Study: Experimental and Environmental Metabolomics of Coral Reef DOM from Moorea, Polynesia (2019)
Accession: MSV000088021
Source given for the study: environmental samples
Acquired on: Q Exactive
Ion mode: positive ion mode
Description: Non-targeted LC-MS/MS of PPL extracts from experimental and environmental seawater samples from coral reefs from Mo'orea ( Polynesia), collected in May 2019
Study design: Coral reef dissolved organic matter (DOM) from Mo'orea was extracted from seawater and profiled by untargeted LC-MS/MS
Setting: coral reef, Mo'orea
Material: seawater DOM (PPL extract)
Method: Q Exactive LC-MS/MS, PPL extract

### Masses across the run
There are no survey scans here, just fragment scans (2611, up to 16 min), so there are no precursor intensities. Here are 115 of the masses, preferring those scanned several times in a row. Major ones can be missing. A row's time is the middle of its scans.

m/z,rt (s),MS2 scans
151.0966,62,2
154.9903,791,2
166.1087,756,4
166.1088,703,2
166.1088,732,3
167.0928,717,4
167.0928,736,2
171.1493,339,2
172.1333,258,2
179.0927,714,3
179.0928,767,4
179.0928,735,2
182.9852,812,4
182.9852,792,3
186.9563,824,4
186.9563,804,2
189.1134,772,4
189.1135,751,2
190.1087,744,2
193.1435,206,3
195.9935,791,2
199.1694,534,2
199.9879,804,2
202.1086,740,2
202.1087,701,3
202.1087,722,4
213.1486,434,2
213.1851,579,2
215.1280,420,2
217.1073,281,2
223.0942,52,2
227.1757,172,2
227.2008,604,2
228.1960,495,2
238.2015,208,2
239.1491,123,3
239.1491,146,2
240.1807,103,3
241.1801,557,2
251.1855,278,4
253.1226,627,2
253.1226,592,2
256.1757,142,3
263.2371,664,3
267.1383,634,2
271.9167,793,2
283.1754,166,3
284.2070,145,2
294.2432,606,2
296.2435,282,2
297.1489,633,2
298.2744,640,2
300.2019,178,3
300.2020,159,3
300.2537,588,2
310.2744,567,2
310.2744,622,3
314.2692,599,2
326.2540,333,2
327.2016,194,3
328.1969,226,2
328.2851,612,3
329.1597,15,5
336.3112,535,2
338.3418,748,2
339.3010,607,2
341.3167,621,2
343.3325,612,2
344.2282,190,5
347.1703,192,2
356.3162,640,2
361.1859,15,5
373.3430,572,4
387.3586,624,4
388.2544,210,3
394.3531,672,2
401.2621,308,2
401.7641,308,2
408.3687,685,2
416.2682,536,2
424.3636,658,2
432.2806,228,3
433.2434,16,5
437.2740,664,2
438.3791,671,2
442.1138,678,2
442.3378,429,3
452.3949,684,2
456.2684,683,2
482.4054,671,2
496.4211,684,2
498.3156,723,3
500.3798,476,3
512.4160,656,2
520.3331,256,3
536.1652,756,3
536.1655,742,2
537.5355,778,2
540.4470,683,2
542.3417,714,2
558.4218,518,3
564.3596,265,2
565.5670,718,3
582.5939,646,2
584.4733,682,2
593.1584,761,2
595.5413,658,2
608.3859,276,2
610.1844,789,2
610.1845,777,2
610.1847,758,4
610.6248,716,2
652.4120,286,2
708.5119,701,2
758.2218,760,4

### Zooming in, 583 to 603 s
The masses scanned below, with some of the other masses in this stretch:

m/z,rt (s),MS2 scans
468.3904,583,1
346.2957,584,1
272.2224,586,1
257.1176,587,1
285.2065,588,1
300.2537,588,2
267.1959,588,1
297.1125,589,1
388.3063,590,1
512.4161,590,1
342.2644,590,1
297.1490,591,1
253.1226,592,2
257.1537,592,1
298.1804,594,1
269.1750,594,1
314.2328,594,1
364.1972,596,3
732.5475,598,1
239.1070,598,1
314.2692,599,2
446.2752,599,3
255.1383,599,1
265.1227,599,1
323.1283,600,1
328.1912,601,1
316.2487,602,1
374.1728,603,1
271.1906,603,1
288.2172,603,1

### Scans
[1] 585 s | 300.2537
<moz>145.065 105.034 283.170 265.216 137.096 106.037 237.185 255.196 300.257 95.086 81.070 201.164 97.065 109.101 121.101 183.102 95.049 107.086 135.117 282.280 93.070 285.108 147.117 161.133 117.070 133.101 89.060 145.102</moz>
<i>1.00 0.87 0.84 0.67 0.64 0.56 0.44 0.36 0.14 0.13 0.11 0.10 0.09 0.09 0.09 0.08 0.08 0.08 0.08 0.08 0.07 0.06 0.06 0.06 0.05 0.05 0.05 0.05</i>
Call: Likely formula C17H30O3 ([M+NH4]+, ion C17H34NO3+).
Annotated peaks: 300.257: precursor | 265.216: C17H29O2+ (H2O + NH3 lost) | 255.196: C15H27O3+ (C2H7N lost) | 237.185: C15H25O2+ | 201.164: C15H21+ | 161.133: C12H17+ | 147.117: C11H15+ | 145.102: C11H13+ | 137.096: C9H13O+ | 135.117: C10H15+ | 133.101: C10H13+ | 121.101: C9H13+ | 117.070: C9H9+ | 109.101: C8H13+ | 107.086: C8H11+ | 105.034: C7H5O+ | 97.065: C6H9O+ | 95.086: C7H11+ | 95.049: C6H7O+ | 93.070: C7H9+ | 81.070: C6H9+

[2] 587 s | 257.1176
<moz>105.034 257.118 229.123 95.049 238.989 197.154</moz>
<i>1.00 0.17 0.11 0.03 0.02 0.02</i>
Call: Composition C16H17O3+; not identified further.
Annotated peaks: 257.118: precursor | 229.123: C15H17O2+ (CO lost) | 105.034: C7H5O+

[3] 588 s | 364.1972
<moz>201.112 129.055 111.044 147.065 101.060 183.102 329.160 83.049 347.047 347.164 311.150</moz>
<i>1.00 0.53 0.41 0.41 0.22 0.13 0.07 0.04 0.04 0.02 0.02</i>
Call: Tentatively 6-[4-(5-carboxypentanoyloxy)butoxy]-6-oxohexanoic acid, O=C(O)CCCCC(=O)OCCCCOC(=O)CCCCC(=O)O or a related isomer (C16H26O8, [M+NH4]+). Likely class: Carboxylic acids and derivatives.
Annotated peaks: 329.160: C16H25O7+ (H2O + NH3 lost) | 201.112: C10H17O4+ | 183.102: C10H15O3+ | 147.065: C6H11O4+ | 129.055: C6H9O3+ | 111.044: C6H7O2+ | 101.060: C5H9O2+
Structure candidates for C16H26O8 [M+NH4]+, most likely first: 41% 6-[4-(5-carboxypentanoyloxy)butoxy]-6-oxohexanoic acid, O=C(O)CCCCC(=O)OCCCCOC(=O)CCCCC(=O)O | 15% 6-[3-(5-carboxypentanoyloxy)butoxy]-6-oxohexanoic acid, CC(CCOC(=O)CCCCC(=O)O)OC(=O)CCCCC(=O)O | 44% not listed

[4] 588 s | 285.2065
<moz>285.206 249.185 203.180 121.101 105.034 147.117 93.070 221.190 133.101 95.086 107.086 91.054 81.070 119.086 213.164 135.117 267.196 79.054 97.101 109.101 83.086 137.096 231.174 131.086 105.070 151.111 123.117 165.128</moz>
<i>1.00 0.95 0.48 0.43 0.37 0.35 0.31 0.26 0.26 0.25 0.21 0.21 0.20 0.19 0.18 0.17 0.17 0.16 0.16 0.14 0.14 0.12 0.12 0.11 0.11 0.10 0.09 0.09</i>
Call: Composition C16H29O4+; not identified further.
Annotated peaks: 285.206: precursor | 267.196: C16H27O3+ (H2O lost) | 249.185: C16H25O2+ (2 H2O lost) | 231.174: C16H23O+ (3 H2O lost) | 221.190: C15H25O+ (CH2O2 + H2O lost) | 213.164: C16H21+ | 203.180: C15H23+ | 165.128: C11H17O+ | 151.111: C10H15O+ | 147.117: C11H15+ | 137.096: C9H13O+ | 135.117: C10H15+ | 133.101: C10H13+ | 131.086: C10H11+ | 123.117: C9H15+ | 121.101: C9H13+ | 119.086: C9H11+ | 109.101: C8H13+ | 107.086: C8H11+ | 105.070: C8H9+ | 105.034: C7H5O+ | 97.101: C7H13+ | 95.086: C7H11+ | 93.070: C7H9+ | 91.054: C7H7+ | 83.086: C6H11+ | 81.070: C6H9+ | 79.054: C6H7+

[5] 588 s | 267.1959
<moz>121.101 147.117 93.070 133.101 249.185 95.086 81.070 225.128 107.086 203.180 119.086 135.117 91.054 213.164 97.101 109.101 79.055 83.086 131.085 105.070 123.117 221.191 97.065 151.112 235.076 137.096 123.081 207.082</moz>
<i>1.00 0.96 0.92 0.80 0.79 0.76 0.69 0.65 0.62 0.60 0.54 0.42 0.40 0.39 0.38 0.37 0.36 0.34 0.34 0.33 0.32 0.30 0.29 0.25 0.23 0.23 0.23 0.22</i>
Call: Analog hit: FA 18:2;O3 | [M+H-2H2O]+ | delta -26.0157 | -C2H2. That gives C16H27O3+. The scaffold is a hypothesis.
Annotated peaks: 249.185: C16H25O2+ (H2O lost) | 221.191: C15H25O+ (CH2O2 lost) | 213.164: C16H21+ (3 H2O lost) | 203.180: C15H23+ (CH2O2 + H2O lost) | 151.112: C10H15O+ | 147.117: C11H15+ | 137.096: C9H13O+ | 135.117: C10H15+ | 133.101: C10H13+ | 131.085: C10H11+ | 123.117: C9H15+ | 123.081: C8H11O+ | 121.101: C9H13+ | 119.086: C9H11+ | 109.101: C8H13+ | 107.086: C8H11+ | 105.070: C8H9+ | 97.101: C7H13+ | 97.065: C6H9O+ | 95.086: C7H11+ | 93.070: C7H9+ | 91.054: C7H7+ | 83.086: C6H11+ | 81.070: C6H9+ | 79.055: C6H7+

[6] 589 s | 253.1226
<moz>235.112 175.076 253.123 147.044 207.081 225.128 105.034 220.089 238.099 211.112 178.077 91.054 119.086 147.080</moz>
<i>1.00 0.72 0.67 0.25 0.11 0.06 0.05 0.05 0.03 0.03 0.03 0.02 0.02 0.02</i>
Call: Likely formula C17H16O2 ([M+H]+, ion C17H17O2+).
Annotated peaks: 253.123: precursor | 235.112: C17H15O+ (H2O lost) | 225.128: C16H17O+ (CO lost) | 207.081: C15H11O+ (C2H6O lost) | 175.076: C11H11O2+ (C6H6 lost) | 147.044: C9H7O2+ | 105.034: C7H5O+

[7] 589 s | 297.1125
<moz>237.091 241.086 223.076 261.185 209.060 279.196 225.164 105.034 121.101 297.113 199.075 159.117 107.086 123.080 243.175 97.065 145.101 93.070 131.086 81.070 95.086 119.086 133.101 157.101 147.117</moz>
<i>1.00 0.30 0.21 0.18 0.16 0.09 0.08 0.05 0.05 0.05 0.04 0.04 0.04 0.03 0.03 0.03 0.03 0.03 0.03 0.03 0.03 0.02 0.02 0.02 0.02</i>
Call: Composition C18H17O4+; not identified further.
Annotated peaks: 297.113: precursor | 241.086: C15H13O3+ (C3H4O lost) | 237.091: C16H13O2+ (C2H4O2 lost) | 223.076: C15H11O2+ (C3H6O2 lost) | 209.060: C14H9O2+ (C4H8O2 lost) | 105.034: C7H5O+

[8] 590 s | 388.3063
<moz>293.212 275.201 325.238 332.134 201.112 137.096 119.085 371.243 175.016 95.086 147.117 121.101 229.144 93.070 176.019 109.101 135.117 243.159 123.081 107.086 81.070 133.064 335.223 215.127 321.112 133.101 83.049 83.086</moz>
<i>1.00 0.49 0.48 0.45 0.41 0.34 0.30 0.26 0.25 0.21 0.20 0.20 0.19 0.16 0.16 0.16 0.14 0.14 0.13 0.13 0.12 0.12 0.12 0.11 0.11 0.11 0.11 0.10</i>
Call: Likely formula C21H38O5 ([M+NH4]+, ion C21H42NO5+).
Annotated peaks: 325.238: C19H33O4+ | 293.212: C18H29O3+ | 275.201: C18H27O2+ | 243.159: C13H23O4+ | 229.144: C12H21O4+ | 201.112: C10H17O4+ | 147.117: C11H15+ | 137.096: C9H13O+ | 135.117: C10H15+ | 133.101: C10H13+ | 133.064: C9H9O+ | 123.081: C8H11O+ | 121.101: C9H13+ | 119.085: C9H11+ | 109.101: C8H13+ | 107.086: C8H11+ | 95.086: C7H11+ | 93.070: C7H9+ | 83.086: C6H11+ | 83.049: C5H7O+ | 81.070: C6H9+

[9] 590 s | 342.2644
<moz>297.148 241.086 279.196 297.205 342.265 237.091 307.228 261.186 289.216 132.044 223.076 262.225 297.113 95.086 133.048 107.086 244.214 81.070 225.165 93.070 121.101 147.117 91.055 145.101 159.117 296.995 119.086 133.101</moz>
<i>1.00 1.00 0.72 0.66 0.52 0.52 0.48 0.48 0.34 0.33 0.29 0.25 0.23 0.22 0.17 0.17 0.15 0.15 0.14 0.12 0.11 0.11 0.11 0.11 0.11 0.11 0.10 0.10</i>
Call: Composition C19H36NO4+; not identified further. This scan alone may not settle the call.

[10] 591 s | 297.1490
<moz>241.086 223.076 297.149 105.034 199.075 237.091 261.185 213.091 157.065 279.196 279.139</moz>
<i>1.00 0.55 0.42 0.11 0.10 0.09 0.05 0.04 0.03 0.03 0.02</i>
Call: Composition C19H21O3+; not identified further.
Annotated peaks: 297.149: precursor | 241.086: C15H13O3+ (C4H8 lost) | 237.091: C16H13O2+ (C3H8O lost) | 223.076: C15H11O2+ (C4H10O lost) | 199.075: C13H11O2+ (C6H10O lost) | 105.034: C7H5O+

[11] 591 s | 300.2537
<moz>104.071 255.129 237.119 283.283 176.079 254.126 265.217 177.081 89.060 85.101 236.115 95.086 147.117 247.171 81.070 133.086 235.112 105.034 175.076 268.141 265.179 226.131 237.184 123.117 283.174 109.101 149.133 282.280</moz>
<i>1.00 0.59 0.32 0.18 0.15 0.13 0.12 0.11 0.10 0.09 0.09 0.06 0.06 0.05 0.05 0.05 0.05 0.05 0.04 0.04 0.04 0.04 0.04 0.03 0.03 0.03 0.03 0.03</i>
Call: Best ion formula, uncertain: C17H34NO3+.

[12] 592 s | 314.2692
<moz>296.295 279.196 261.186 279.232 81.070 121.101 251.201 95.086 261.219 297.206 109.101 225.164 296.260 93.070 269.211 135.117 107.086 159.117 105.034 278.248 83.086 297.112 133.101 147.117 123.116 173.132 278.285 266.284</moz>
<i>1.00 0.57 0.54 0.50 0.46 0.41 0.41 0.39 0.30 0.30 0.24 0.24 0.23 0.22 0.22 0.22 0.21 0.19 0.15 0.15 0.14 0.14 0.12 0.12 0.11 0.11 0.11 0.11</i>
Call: Composition C18H36NO3+; not identified further.
Annotated peaks: 296.260: C18H34NO2+ (H2O lost) | 279.232: C18H31O2+ (H2O + NH3 lost) | 278.248: C18H32NO+ (2 H2O lost) | 269.211: C16H29O3+ (C2H7N lost) | 251.201: C16H27O2+ | 159.117: C12H15+ | 147.117: C11H15+ | 135.117: C10H15+ | 133.101: C10H13+ | 123.116: C9H15+ | 121.101: C9H13+ | 109.101: C8H13+ | 107.086: C8H11+ | 105.034: C7H5O+ | 95.086: C7H11+ | 93.070: C7H9+ | 83.086: C6H11+ | 81.070: C6H9+

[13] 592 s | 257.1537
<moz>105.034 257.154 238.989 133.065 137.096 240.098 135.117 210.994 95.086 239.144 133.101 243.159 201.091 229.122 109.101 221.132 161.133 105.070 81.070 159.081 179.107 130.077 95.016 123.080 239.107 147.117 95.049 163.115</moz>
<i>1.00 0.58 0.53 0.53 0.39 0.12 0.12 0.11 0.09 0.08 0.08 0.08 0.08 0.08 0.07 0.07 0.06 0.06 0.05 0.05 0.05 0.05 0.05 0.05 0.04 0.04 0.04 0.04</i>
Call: Likely formula C17H20O2 ([M+H]+, ion C17H21O2+).
Annotated peaks: 257.154: precursor | 239.144: C17H19O+ (H2O lost) | 229.122: C15H17O2+ (C2H4 lost) | 221.132: C17H17+ (2 H2O lost) | 201.091: C13H13O2+ (C4H8 lost) | 179.107: C11H15O2+ (C6H6 lost) | 161.133: C12H17+ (C5H4O2 lost) | 159.081: C11H11O+ (C6H10O lost) | 147.117: C11H15+ | 137.096: C9H13O+ | 135.117: C10H15+ | 133.101: C10H13+ | 133.065: C9H9O+ | 123.080: C8H11O+ | 109.101: C8H13+ | 105.070: C8H9+ | 105.034: C7H5O+ | 95.086: C7H11+ | 95.049: C6H7O+ | 81.070: C6H9+

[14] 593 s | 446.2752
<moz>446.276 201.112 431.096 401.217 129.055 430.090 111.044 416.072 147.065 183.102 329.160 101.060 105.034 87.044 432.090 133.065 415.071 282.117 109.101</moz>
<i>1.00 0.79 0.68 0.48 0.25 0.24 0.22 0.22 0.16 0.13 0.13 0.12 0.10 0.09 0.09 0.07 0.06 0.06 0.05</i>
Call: Best ion formula, uncertain: C22H40NO8+.
Annotated peaks: 446.276: precursor | 401.217: C20H33O8+ (C2H7N lost) | 329.160: C16H25O7+ | 201.112: C10H17O4+ | 183.102: C10H15O3+ | 147.065: C6H11O4+ | 133.065: C9H9O+ | 129.055: C6H9O3+ | 111.044: C6H7O2+ | 109.101: C8H13+ | 105.034: C7H5O+ | 101.060: C5H9O2+ | 87.044: C4H7O2+

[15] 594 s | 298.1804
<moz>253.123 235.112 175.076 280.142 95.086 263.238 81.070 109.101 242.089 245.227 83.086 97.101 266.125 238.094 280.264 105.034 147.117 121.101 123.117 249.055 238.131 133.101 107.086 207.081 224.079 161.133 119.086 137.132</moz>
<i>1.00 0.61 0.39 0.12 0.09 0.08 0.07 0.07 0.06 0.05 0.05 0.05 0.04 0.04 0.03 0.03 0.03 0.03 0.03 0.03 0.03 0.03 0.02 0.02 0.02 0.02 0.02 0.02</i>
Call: Composition C19H24NO2+; not identified further.
Annotated peaks: 253.123: C17H17O2+ (C2H7N lost) | 235.112: C17H15O+ | 175.076: C11H11O2+ | 109.101: C8H13+ | 97.101: C7H13+ | 95.086: C7H11+ | 83.086: C6H11+ | 81.070: C6H9+

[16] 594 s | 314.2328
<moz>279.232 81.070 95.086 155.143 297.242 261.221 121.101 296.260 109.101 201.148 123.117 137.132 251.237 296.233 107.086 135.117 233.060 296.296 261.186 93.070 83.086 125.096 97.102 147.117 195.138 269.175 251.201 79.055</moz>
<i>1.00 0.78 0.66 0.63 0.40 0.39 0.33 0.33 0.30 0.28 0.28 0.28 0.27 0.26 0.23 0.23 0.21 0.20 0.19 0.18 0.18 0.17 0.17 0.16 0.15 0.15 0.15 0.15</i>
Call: Likely formula C17H28O4 ([M+NH4]+, ion C17H32NO4+).
Annotated peaks: 269.175: C15H25O4+ (C2H7N lost) | 261.186: C17H25O2+ (2 H2O + NH3 lost) | 251.201: C16H27O2+ (CH5NO2 lost) | 201.148: C11H21O3+ | 195.138: C12H19O2+ | 155.143: C10H19O+ | 147.117: C11H15+ | 137.132: C10H17+ | 135.117: C10H15+ | 125.096: C8H13O+ | 123.117: C9H15+ | 121.101: C9H13+ | 109.101: C8H13+ | 107.086: C8H11+ | 97.102: C7H13+ | 95.086: C7H11+ | 93.070: C7H9+ | 83.086: C6H11+ | 81.070: C6H9+ | 79.055: C6H7+

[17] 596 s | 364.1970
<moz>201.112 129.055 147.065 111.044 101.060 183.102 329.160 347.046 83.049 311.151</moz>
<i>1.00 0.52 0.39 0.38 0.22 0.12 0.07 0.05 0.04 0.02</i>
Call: Tentatively 6-[4-(5-carboxypentanoyloxy)butoxy]-6-oxohexanoic acid, O=C(O)CCCCC(=O)OCCCCOC(=O)CCCCC(=O)O or a related isomer (C16H26O8, [M+NH4]+). Likely class: Carboxylic acids and derivatives.
Annotated peaks: 329.160: C16H25O7+ (H2O + NH3 lost) | 201.112: C10H17O4+ | 183.102: C10H15O3+ | 147.065: C6H11O4+ | 129.055: C6H9O3+ | 111.044: C6H7O2+ | 101.060: C5H9O2+ | 83.049: C5H7O+
Structure candidates for C16H26O8 [M+NH4]+, most likely first: 41% 6-[4-(5-carboxypentanoyloxy)butoxy]-6-oxohexanoic acid, O=C(O)CCCCC(=O)OCCCCOC(=O)CCCCC(=O)O | 15% 6-[3-(5-carboxypentanoyloxy)butoxy]-6-oxohexanoic acid, CC(CCOC(=O)CCCCC(=O)O)OC(=O)CCCCC(=O)O | 44% not listed

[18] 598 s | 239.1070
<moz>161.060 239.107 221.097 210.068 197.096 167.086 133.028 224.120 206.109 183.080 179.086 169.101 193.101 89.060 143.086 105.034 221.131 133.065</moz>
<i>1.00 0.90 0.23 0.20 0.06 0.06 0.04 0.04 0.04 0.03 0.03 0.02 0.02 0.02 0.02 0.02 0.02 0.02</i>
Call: Composition C16H15O2+; not identified further.
Annotated peaks: 239.107: precursor | 221.097: C16H13O+ (H2O lost) | 210.068: C14H10O2+• | 197.096: C14H13O+ (C2H2O lost) | 167.086: C13H11+ (C3H4O2 lost) | 161.060: C10H9O2+ (C6H6 lost) | 133.028: C8H5O2+

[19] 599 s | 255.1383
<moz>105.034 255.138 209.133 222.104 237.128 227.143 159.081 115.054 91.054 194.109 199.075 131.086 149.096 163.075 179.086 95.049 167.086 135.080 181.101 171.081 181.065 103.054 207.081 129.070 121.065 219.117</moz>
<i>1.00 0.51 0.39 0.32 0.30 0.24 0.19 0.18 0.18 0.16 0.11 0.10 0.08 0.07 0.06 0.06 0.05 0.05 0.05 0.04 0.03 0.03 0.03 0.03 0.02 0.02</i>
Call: Composition C17H19O2+; not identified further.
Annotated peaks: 255.138: precursor | 237.128: C17H17O+ (H2O lost) | 227.143: C16H19O+ (CO lost) | 222.104: C16H14O+• | 209.133: C16H17+ (CH2O2 lost) | 199.075: C13H11O2+ (C4H8 lost) | 194.109: C15H14+• | 181.101: C14H13+ (C3H6O2 lost) | 179.086: C14H11+ (C3H8O2 lost) | 167.086: C13H11+ (C4H8O2 lost) | 163.075: C10H11O2+ (C7H8 lost) | 159.081: C11H11O+ (C6H8O lost) | 149.096: C10H13O+ | 135.080: C9H11O+ | 131.086: C10H11+ | 115.054: C9H7+ | 105.034: C7H5O+ | 95.049: C6H7O+ | 91.054: C7H7+

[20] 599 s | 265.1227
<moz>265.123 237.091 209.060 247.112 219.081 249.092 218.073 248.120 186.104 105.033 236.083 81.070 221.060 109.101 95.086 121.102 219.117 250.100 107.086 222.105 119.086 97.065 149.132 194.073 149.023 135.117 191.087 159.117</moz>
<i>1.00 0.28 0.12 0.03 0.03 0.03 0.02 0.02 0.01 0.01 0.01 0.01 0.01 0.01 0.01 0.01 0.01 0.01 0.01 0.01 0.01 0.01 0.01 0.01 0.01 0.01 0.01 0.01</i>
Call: Composition C18H17O2+; not identified further.
Annotated peaks: 265.123: precursor | 249.092: C17H13O2+ (CH4 lost) | 247.112: C18H15O+ (H2O lost) | 237.091: C16H13O2+ (C2H4 lost) | 219.081: C16H11O+ (C2H6O lost) | 209.060: C14H9O2+ (C4H8 lost) | 105.033: C7H5O+

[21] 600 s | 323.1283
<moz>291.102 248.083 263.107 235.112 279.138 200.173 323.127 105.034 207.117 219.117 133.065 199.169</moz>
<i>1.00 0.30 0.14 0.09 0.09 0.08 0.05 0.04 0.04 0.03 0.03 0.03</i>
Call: Composition C20H19O4+; not identified further.
Annotated peaks: 323.127: precursor | 291.102: C19H15O3+ (CH4O lost) | 279.138: C19H19O2+ (CO2 lost) | 263.107: C18H15O2+ (C2H4O2 lost) | 248.083: C17H12O2+• | 235.112: C17H15O+ (C3H4O3 lost)

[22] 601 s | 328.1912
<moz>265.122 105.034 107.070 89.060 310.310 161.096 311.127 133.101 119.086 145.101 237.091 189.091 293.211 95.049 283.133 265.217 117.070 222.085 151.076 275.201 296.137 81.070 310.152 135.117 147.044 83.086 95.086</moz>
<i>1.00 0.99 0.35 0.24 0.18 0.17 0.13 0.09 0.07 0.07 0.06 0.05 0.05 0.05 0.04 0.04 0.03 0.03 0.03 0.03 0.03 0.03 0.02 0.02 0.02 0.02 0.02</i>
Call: Best ion formula, uncertain: C20H26NO3+.
Annotated peaks: 283.133: C18H19O3+ (C2H7N lost) | 265.122: C18H17O2+ | 189.091: C12H13O2+ | 161.096: C11H13O+ | 145.101: C11H13+ | 133.101: C10H13+ | 119.086: C9H11+ | 107.070: C4H11O3+ | 105.034: C7H5O+ | 95.049: C6H7O+

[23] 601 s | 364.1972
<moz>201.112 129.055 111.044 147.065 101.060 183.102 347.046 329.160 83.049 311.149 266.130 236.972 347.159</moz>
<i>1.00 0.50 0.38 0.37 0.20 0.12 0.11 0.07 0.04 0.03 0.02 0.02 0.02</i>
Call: Tentatively 6-[4-(5-carboxypentanoyloxy)butoxy]-6-oxohexanoic acid, O=C(O)CCCCC(=O)OCCCCOC(=O)CCCCC(=O)O or a related isomer (C16H26O8, [M+NH4]+). Likely class: Carboxylic acids and derivatives.
Annotated peaks: 329.160: C16H25O7+ (H2O + NH3 lost) | 201.112: C10H17O4+ | 183.102: C10H15O3+ | 147.065: C6H11O4+ | 129.055: C6H9O3+ | 111.044: C6H7O2+ | 101.060: C5H9O2+
Structure candidates for C16H26O8 [M+NH4]+, most likely first: 41% 6-[4-(5-carboxypentanoyloxy)butoxy]-6-oxohexanoic acid, O=C(O)CCCCC(=O)OCCCCOC(=O)CCCCC(=O)O | 15% 6-[3-(5-carboxypentanoyloxy)butoxy]-6-oxohexanoic acid, CC(CCOC(=O)CCCCC(=O)O)OC(=O)CCCCC(=O)O | 44% not listed

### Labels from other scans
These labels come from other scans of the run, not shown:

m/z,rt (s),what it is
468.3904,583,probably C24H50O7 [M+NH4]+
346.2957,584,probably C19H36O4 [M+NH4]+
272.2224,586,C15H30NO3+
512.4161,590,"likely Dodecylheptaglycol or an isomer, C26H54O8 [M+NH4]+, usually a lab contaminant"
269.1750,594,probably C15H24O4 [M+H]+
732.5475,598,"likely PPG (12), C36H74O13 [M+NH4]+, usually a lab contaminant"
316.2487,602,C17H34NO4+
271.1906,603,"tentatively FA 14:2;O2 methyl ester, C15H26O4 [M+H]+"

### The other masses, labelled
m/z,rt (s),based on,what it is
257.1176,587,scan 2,C16H17O3+
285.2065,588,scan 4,C16H29O4+
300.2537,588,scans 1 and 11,probably C17H30O3 [M+NH4]+
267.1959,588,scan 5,C16H27O3+
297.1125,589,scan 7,C18H17O4+
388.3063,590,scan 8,probably C21H38O5 [M+NH4]+
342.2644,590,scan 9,probably C19H36NO4+
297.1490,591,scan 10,C19H21O3+
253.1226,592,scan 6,probably C17H16O2 [M+H]+
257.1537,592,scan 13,probably C17H20O2 [M+H]+
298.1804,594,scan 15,C19H24NO2+
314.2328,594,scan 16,probably C17H28O4 [M+NH4]+
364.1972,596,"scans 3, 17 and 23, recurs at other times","tentatively 6-[4-(5-carboxypentanoyloxy)butoxy]-6-oxohexanoic acid or an isomer, C16H26O8 [M+NH4]+, usually a lab contaminant (perhaps background, or a peak's tail)"
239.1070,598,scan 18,C16H15O2+
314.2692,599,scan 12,C18H36NO3+
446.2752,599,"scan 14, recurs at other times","tentatively C22H40NO8+ (perhaps background, or a peak's tail)"
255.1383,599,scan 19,C17H19O2+
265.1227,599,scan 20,C18H17O2+
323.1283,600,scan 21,C20H19O4+
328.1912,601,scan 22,tentatively C20H26NO3+
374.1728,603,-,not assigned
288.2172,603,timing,probably [M+NH4]+ of the molecule that gives 271.1906 (tentatively FA 14:2;O2 methyl ester)

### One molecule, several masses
- At 603 s, 2 masses probably come from one molecule, tentatively FA 14:2;O2 methyl ester (C15H26O4): 271.1906 [M+H]+ and 288.2172 [M+NH4]+.